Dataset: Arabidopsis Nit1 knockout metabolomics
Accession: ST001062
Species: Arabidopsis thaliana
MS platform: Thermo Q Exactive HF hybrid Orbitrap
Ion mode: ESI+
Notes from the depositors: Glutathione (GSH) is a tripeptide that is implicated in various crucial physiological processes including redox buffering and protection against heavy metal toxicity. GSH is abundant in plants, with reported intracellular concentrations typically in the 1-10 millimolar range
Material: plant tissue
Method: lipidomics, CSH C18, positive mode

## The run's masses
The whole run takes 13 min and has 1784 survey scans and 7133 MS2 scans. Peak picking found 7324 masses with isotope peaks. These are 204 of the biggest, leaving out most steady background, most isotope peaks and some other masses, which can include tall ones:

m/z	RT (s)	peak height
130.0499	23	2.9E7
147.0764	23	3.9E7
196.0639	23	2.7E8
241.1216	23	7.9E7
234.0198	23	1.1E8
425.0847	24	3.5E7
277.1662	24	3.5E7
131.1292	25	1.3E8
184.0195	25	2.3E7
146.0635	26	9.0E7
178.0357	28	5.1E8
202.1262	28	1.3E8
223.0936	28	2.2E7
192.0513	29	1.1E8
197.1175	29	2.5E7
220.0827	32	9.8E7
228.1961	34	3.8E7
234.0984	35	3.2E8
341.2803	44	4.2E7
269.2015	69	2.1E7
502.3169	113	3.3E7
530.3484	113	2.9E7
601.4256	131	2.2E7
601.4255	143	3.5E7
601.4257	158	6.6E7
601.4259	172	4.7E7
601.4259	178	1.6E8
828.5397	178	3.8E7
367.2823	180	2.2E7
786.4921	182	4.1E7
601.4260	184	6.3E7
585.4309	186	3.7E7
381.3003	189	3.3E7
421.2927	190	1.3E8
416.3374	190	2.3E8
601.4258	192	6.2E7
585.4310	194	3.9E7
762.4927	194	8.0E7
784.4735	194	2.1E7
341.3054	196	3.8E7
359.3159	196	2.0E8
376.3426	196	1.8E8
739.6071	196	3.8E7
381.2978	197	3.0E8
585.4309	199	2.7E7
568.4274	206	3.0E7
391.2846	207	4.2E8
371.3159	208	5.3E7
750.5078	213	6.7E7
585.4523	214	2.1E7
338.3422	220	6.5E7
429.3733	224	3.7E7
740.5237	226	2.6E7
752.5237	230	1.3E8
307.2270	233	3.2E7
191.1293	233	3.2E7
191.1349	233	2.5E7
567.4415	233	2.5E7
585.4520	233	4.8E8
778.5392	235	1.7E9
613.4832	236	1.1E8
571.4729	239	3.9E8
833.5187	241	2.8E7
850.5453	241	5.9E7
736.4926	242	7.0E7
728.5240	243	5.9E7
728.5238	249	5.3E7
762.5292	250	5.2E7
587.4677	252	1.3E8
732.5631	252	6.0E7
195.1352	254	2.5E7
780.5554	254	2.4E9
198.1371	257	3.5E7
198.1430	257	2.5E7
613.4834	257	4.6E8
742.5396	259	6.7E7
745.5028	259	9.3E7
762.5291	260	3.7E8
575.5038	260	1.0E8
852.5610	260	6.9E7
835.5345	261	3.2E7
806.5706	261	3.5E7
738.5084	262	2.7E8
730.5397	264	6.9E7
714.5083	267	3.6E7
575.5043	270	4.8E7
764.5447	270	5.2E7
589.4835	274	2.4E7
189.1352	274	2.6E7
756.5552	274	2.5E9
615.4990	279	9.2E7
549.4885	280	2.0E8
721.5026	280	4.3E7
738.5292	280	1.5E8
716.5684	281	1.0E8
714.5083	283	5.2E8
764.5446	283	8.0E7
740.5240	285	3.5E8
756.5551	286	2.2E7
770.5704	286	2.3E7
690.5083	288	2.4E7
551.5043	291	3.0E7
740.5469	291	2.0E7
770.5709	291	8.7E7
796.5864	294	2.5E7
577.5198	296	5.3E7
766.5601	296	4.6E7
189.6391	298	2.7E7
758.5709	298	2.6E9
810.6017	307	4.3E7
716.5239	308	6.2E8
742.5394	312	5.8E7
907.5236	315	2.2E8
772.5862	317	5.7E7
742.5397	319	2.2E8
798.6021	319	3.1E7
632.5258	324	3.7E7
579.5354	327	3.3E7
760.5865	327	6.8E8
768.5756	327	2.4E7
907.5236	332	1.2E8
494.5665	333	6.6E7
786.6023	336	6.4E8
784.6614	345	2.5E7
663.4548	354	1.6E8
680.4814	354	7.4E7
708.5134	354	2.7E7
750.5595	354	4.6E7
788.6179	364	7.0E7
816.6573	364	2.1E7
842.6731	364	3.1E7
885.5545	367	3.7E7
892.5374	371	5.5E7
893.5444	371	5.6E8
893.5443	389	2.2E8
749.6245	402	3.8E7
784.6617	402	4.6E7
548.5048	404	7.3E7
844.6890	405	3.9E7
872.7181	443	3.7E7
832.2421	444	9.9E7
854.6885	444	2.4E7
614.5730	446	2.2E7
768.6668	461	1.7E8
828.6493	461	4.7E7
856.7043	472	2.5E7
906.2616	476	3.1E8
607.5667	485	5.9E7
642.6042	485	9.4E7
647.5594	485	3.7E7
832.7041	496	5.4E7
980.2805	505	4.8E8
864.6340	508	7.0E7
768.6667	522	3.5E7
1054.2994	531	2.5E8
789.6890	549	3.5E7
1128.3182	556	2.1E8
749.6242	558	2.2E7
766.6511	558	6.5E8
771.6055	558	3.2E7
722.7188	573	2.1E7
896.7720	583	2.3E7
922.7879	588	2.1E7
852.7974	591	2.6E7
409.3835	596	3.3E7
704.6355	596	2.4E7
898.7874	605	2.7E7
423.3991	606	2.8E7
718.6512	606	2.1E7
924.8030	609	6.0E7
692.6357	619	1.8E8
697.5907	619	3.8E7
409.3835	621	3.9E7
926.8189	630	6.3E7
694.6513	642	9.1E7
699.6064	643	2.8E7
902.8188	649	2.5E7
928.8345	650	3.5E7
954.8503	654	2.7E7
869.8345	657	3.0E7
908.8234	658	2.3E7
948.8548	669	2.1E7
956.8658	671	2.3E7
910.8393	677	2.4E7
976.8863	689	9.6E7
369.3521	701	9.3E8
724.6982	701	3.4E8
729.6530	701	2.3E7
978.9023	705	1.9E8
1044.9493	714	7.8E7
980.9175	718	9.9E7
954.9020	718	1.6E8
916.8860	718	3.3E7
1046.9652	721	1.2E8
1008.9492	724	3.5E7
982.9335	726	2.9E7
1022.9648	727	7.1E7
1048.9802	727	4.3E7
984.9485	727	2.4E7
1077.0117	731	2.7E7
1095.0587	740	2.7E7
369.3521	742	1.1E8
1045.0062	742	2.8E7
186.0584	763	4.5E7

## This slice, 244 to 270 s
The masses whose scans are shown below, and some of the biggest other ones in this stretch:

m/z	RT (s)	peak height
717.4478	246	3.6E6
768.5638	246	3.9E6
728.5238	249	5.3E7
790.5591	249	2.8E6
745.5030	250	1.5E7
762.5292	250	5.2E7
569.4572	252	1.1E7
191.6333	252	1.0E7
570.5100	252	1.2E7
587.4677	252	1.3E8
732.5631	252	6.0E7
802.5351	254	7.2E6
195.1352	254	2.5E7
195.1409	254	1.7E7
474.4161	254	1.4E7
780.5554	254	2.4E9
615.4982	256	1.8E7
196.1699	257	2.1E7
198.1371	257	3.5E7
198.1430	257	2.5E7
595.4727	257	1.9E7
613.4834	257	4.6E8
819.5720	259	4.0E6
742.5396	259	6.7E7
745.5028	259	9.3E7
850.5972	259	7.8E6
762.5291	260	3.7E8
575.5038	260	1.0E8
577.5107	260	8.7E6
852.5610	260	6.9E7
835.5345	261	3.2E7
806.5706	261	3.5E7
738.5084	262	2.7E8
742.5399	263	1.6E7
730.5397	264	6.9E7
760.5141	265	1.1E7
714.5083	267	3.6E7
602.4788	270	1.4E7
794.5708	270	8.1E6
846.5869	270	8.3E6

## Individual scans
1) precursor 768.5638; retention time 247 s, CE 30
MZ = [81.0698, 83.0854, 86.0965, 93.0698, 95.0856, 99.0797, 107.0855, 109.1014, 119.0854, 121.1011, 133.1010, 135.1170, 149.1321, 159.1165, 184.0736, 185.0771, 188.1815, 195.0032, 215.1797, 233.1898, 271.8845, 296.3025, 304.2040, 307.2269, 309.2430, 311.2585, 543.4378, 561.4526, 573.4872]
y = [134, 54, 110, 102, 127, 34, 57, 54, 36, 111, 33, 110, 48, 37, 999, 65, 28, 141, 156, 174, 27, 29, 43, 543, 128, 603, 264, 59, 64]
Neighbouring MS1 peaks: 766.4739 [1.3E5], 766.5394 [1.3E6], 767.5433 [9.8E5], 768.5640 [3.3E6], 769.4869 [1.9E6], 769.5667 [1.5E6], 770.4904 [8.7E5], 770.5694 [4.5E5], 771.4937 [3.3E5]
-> By mass alone: 135.1170 C10H15+, 95.0856 C7H11+, 93.0698 C7H9+, 86.0965 C5H12N+, 81.0698 C6H9+.

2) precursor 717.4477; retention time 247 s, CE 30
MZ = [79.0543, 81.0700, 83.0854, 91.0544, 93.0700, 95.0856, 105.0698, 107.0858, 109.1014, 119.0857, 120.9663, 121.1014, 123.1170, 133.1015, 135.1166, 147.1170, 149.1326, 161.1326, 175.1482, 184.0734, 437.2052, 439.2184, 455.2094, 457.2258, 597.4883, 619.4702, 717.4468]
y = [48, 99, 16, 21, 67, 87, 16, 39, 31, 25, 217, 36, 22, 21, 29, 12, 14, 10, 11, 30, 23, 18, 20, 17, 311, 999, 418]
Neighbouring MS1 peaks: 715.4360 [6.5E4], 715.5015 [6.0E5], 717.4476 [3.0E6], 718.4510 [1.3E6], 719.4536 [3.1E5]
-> Neutral losses: H3PO4 to 619.4702. Likely formula C39H67O8P ([M+Na]+, ion C39H67NaO8P+). Estimated probability 0.89. Class: Glycerophospholipids.

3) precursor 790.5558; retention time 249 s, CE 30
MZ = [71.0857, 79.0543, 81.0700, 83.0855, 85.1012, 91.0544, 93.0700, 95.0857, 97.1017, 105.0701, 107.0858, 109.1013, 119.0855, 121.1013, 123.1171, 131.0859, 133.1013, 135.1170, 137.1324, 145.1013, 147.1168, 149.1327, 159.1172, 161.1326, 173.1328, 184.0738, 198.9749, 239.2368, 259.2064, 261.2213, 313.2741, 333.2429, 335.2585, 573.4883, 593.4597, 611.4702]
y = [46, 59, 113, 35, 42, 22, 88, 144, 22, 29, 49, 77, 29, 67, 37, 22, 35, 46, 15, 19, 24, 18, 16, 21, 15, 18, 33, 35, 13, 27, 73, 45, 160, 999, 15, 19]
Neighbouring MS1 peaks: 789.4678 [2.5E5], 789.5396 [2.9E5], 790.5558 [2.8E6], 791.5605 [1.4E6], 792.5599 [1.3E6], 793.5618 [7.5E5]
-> By mass alone: 109.1013 C8H13+, 95.0857 C7H11+, 93.0700 C7H9+, 81.0700 C6H9+, 79.0543 C6H7+.

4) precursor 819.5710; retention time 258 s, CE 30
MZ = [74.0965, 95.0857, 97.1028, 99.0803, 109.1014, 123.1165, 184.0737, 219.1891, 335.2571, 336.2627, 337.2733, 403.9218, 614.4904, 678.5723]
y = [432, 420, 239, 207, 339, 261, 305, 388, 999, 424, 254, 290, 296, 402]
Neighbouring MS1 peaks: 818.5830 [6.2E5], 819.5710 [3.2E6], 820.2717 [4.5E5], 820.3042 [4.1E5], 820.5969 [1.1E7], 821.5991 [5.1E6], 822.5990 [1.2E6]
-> By mass alone: 109.1014 C8H13+, 99.0803 C6H11O+, 95.0857 C7H11+, 74.0965 C4H12N+.

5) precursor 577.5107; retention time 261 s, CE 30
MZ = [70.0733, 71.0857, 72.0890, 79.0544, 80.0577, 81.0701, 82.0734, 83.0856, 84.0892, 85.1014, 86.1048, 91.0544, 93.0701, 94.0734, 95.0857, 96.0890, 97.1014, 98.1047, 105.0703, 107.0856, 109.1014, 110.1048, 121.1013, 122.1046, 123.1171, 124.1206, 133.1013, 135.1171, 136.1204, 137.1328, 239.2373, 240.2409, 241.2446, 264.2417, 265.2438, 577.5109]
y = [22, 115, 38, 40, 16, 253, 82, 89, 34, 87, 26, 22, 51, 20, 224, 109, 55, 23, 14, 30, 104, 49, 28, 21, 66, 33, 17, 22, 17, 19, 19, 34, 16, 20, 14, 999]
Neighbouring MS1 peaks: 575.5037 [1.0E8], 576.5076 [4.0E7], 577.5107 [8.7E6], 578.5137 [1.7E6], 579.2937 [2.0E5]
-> Tentative composition C37H67O4+.

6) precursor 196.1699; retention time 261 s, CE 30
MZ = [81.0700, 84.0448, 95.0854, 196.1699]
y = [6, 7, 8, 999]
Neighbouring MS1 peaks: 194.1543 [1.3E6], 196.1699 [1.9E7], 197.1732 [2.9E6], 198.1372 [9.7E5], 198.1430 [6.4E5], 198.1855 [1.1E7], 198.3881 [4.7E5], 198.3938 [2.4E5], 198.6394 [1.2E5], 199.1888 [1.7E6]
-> Ion formula C12H22NO+; adduct and structure open. Estimated probability 1.00.

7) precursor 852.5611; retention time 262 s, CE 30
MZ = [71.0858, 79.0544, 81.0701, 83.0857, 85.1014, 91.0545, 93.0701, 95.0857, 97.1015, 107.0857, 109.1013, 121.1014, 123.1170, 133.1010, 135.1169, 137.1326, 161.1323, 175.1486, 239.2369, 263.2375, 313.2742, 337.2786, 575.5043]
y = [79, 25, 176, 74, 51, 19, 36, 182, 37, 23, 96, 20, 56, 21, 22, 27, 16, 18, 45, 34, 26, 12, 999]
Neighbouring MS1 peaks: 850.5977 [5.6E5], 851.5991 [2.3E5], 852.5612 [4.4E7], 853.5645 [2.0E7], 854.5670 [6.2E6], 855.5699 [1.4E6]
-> Level 3: PI 34:2 | C43H79O13P | [M+NH4]+. Sum composition; the individual chains are not resolved.

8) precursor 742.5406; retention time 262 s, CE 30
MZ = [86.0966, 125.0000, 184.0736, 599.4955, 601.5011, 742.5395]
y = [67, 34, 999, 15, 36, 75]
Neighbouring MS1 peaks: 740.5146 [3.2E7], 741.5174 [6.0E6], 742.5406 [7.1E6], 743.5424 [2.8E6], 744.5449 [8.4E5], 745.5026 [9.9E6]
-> Ion formula C41H77NO8P+; adduct and structure open. Estimated probability 0.99. Class: Glycerophospholipids.

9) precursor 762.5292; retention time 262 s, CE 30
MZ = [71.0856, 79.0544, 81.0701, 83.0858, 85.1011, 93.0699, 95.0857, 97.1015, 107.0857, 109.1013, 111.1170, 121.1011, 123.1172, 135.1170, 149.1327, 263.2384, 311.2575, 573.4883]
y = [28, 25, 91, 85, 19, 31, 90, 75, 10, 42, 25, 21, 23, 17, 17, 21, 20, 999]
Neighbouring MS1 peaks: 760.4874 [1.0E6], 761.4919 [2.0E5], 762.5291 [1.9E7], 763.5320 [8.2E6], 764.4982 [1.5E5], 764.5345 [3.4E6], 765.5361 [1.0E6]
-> Lipid: PG 34:3 (C40H73O10P, [M+NH4]+).

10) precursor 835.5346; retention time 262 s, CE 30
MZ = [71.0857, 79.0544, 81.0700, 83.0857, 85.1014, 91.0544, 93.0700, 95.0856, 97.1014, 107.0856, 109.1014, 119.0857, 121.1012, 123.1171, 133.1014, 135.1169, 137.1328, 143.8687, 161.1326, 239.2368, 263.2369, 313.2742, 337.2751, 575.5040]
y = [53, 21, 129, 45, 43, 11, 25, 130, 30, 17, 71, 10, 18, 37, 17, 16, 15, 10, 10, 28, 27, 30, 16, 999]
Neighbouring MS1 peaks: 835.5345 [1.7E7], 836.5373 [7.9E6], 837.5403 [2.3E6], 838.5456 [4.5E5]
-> Elutes with scan 7, and together they fit one molecule, C43H79O13P, as [M+NH4]+ there and [M+H]+ here. That would make the ion C43H80O13P+.

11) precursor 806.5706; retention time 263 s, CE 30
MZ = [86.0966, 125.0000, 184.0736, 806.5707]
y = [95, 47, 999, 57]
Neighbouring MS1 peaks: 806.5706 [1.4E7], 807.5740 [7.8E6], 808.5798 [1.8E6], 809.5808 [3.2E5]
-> Lipid PC 38:6 (C46H80NO8P, [M+H]+); chains and positions are not fixed. Estimated probability 0.98.

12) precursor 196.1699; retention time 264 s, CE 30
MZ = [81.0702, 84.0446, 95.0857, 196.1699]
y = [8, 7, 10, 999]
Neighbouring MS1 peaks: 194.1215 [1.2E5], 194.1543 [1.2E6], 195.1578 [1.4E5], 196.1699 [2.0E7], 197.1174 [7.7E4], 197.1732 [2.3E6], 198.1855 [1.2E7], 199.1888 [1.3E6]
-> Ion formula C12H22NO+; adduct and structure open. Estimated probability 1.00.

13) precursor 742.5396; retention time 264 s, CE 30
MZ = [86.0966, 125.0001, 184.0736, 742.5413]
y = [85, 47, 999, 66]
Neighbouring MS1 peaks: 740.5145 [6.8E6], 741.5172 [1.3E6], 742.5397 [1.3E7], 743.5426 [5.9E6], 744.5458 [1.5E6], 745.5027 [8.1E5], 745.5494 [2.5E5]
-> Likely formula C41H76NO8P ([M+H]+, ion C41H77NO8P+). Estimated probability 0.98. Class: Glycerophospholipids.

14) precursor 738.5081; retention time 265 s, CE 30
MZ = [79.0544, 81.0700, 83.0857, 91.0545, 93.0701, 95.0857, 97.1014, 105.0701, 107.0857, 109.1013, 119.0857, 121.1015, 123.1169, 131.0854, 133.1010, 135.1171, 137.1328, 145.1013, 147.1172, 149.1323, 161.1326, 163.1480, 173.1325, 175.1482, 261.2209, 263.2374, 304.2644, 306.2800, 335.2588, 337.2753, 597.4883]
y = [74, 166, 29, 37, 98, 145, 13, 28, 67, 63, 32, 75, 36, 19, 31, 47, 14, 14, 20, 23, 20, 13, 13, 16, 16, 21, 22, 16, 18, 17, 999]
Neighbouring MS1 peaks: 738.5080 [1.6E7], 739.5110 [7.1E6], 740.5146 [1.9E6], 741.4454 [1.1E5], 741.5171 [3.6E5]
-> PE 36:5, C41H72NO8P, [M+H]+; phosphatidylethanolamine by its class-specific fragments.

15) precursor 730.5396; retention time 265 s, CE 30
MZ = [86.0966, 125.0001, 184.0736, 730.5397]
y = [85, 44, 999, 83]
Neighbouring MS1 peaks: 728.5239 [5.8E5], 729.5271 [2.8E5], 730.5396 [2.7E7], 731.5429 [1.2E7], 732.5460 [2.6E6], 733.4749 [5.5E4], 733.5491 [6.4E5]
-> Ion formula C40H77NO8P+; adduct and structure open. Estimated probability 1.00. Class: Glycerophospholipids.

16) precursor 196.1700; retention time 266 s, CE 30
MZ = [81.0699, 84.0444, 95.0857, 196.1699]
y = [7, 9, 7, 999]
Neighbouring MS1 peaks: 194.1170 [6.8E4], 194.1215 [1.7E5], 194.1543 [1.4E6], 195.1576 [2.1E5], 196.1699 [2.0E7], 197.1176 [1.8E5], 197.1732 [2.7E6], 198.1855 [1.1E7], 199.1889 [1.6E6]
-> Ion formula C12H22NO+; adduct and structure open. Estimated probability 1.00.

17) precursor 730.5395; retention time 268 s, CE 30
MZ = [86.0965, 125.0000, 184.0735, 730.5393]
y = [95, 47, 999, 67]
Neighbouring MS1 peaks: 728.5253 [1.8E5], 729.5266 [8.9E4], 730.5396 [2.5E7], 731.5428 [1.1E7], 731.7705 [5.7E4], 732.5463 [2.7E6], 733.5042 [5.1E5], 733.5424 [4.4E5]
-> Ion formula C40H77NO8P+; adduct and structure open. Estimated probability 1.00. Class: Glycerophospholipids.

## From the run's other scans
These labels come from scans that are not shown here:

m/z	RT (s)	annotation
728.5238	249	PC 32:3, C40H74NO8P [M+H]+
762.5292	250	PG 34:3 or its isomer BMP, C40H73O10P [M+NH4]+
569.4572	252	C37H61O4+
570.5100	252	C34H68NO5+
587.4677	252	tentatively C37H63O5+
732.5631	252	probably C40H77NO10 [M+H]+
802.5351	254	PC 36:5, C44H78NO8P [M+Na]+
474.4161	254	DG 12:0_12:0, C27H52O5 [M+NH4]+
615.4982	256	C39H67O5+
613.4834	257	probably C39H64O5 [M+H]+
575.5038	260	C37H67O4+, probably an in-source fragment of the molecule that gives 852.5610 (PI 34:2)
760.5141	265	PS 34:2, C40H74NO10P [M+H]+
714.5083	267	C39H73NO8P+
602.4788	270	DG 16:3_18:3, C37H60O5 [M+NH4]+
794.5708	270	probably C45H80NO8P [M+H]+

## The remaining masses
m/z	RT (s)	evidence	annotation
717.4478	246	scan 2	probably C39H67O8P [M+Na]+
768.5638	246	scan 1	unassigned
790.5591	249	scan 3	unassigned
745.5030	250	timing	probably [M+H]+ of the molecule that gives 762.5292 (PG 34:3 or its isomer BMP)
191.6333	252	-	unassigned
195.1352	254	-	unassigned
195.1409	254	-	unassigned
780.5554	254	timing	probably [M+H]+ of the molecule that gives 802.5351 (PC 36:5)
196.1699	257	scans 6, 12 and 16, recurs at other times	C12H22NO+ (perhaps background, or a peak's tail)
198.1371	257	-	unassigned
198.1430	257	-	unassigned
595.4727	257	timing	probably [M+H-H2O]+ of the molecule that gives 613.4834 (C39H64O5)
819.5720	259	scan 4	unassigned
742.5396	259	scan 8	C41H77NO8P+
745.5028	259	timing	probably [M+H]+ of the molecule that gives 762.5291 (PG 34:3 or its isomer BMP)
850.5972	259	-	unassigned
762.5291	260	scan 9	PG 34:3 or its isomer BMP, C40H73O10P [M+NH4]+
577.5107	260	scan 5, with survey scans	probably an isotope peak of 575.5038
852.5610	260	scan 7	PI 34:2, C43H79O13P [M+NH4]+
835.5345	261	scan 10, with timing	probably [M+H]+ of the molecule that gives 852.5610 (PI 34:2)
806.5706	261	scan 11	PC 38:6, C46H80NO8P [M+H]+
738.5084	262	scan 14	PE 36:5, C41H72NO8P [M+H]+
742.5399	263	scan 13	probably C41H76NO8P [M+H]+
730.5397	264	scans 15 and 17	C40H77NO8P+
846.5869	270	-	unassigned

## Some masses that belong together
- At 250 s, 2 masses probably come from one molecule, PG 34:3 or its isomer BMP (C40H73O10P): 762.5292 [M+NH4]+ and 745.5030 [M+H]+.
- At 254 s, 2 masses probably come from one molecule, PC 36:5 (C44H78NO8P): 802.5351 [M+Na]+ and 780.5554 [M+H]+.
- At 257 s, 2 masses probably come from one molecule, C39H64O5: 613.4834 [M+H]+ and 595.4727 [M+H-H2O]+.
- At 260 s, 2 masses probably come from one molecule, PG 34:3 or its isomer BMP (C40H73O10P): 762.5291 [M+NH4]+ and 745.5028 [M+H]+.
- At 260 s, 3 masses probably come from one molecule, PI 34:2 (C43H79O13P): 852.5610 [M+NH4]+, 835.5345 [M+H]+ and 575.5038 fragment.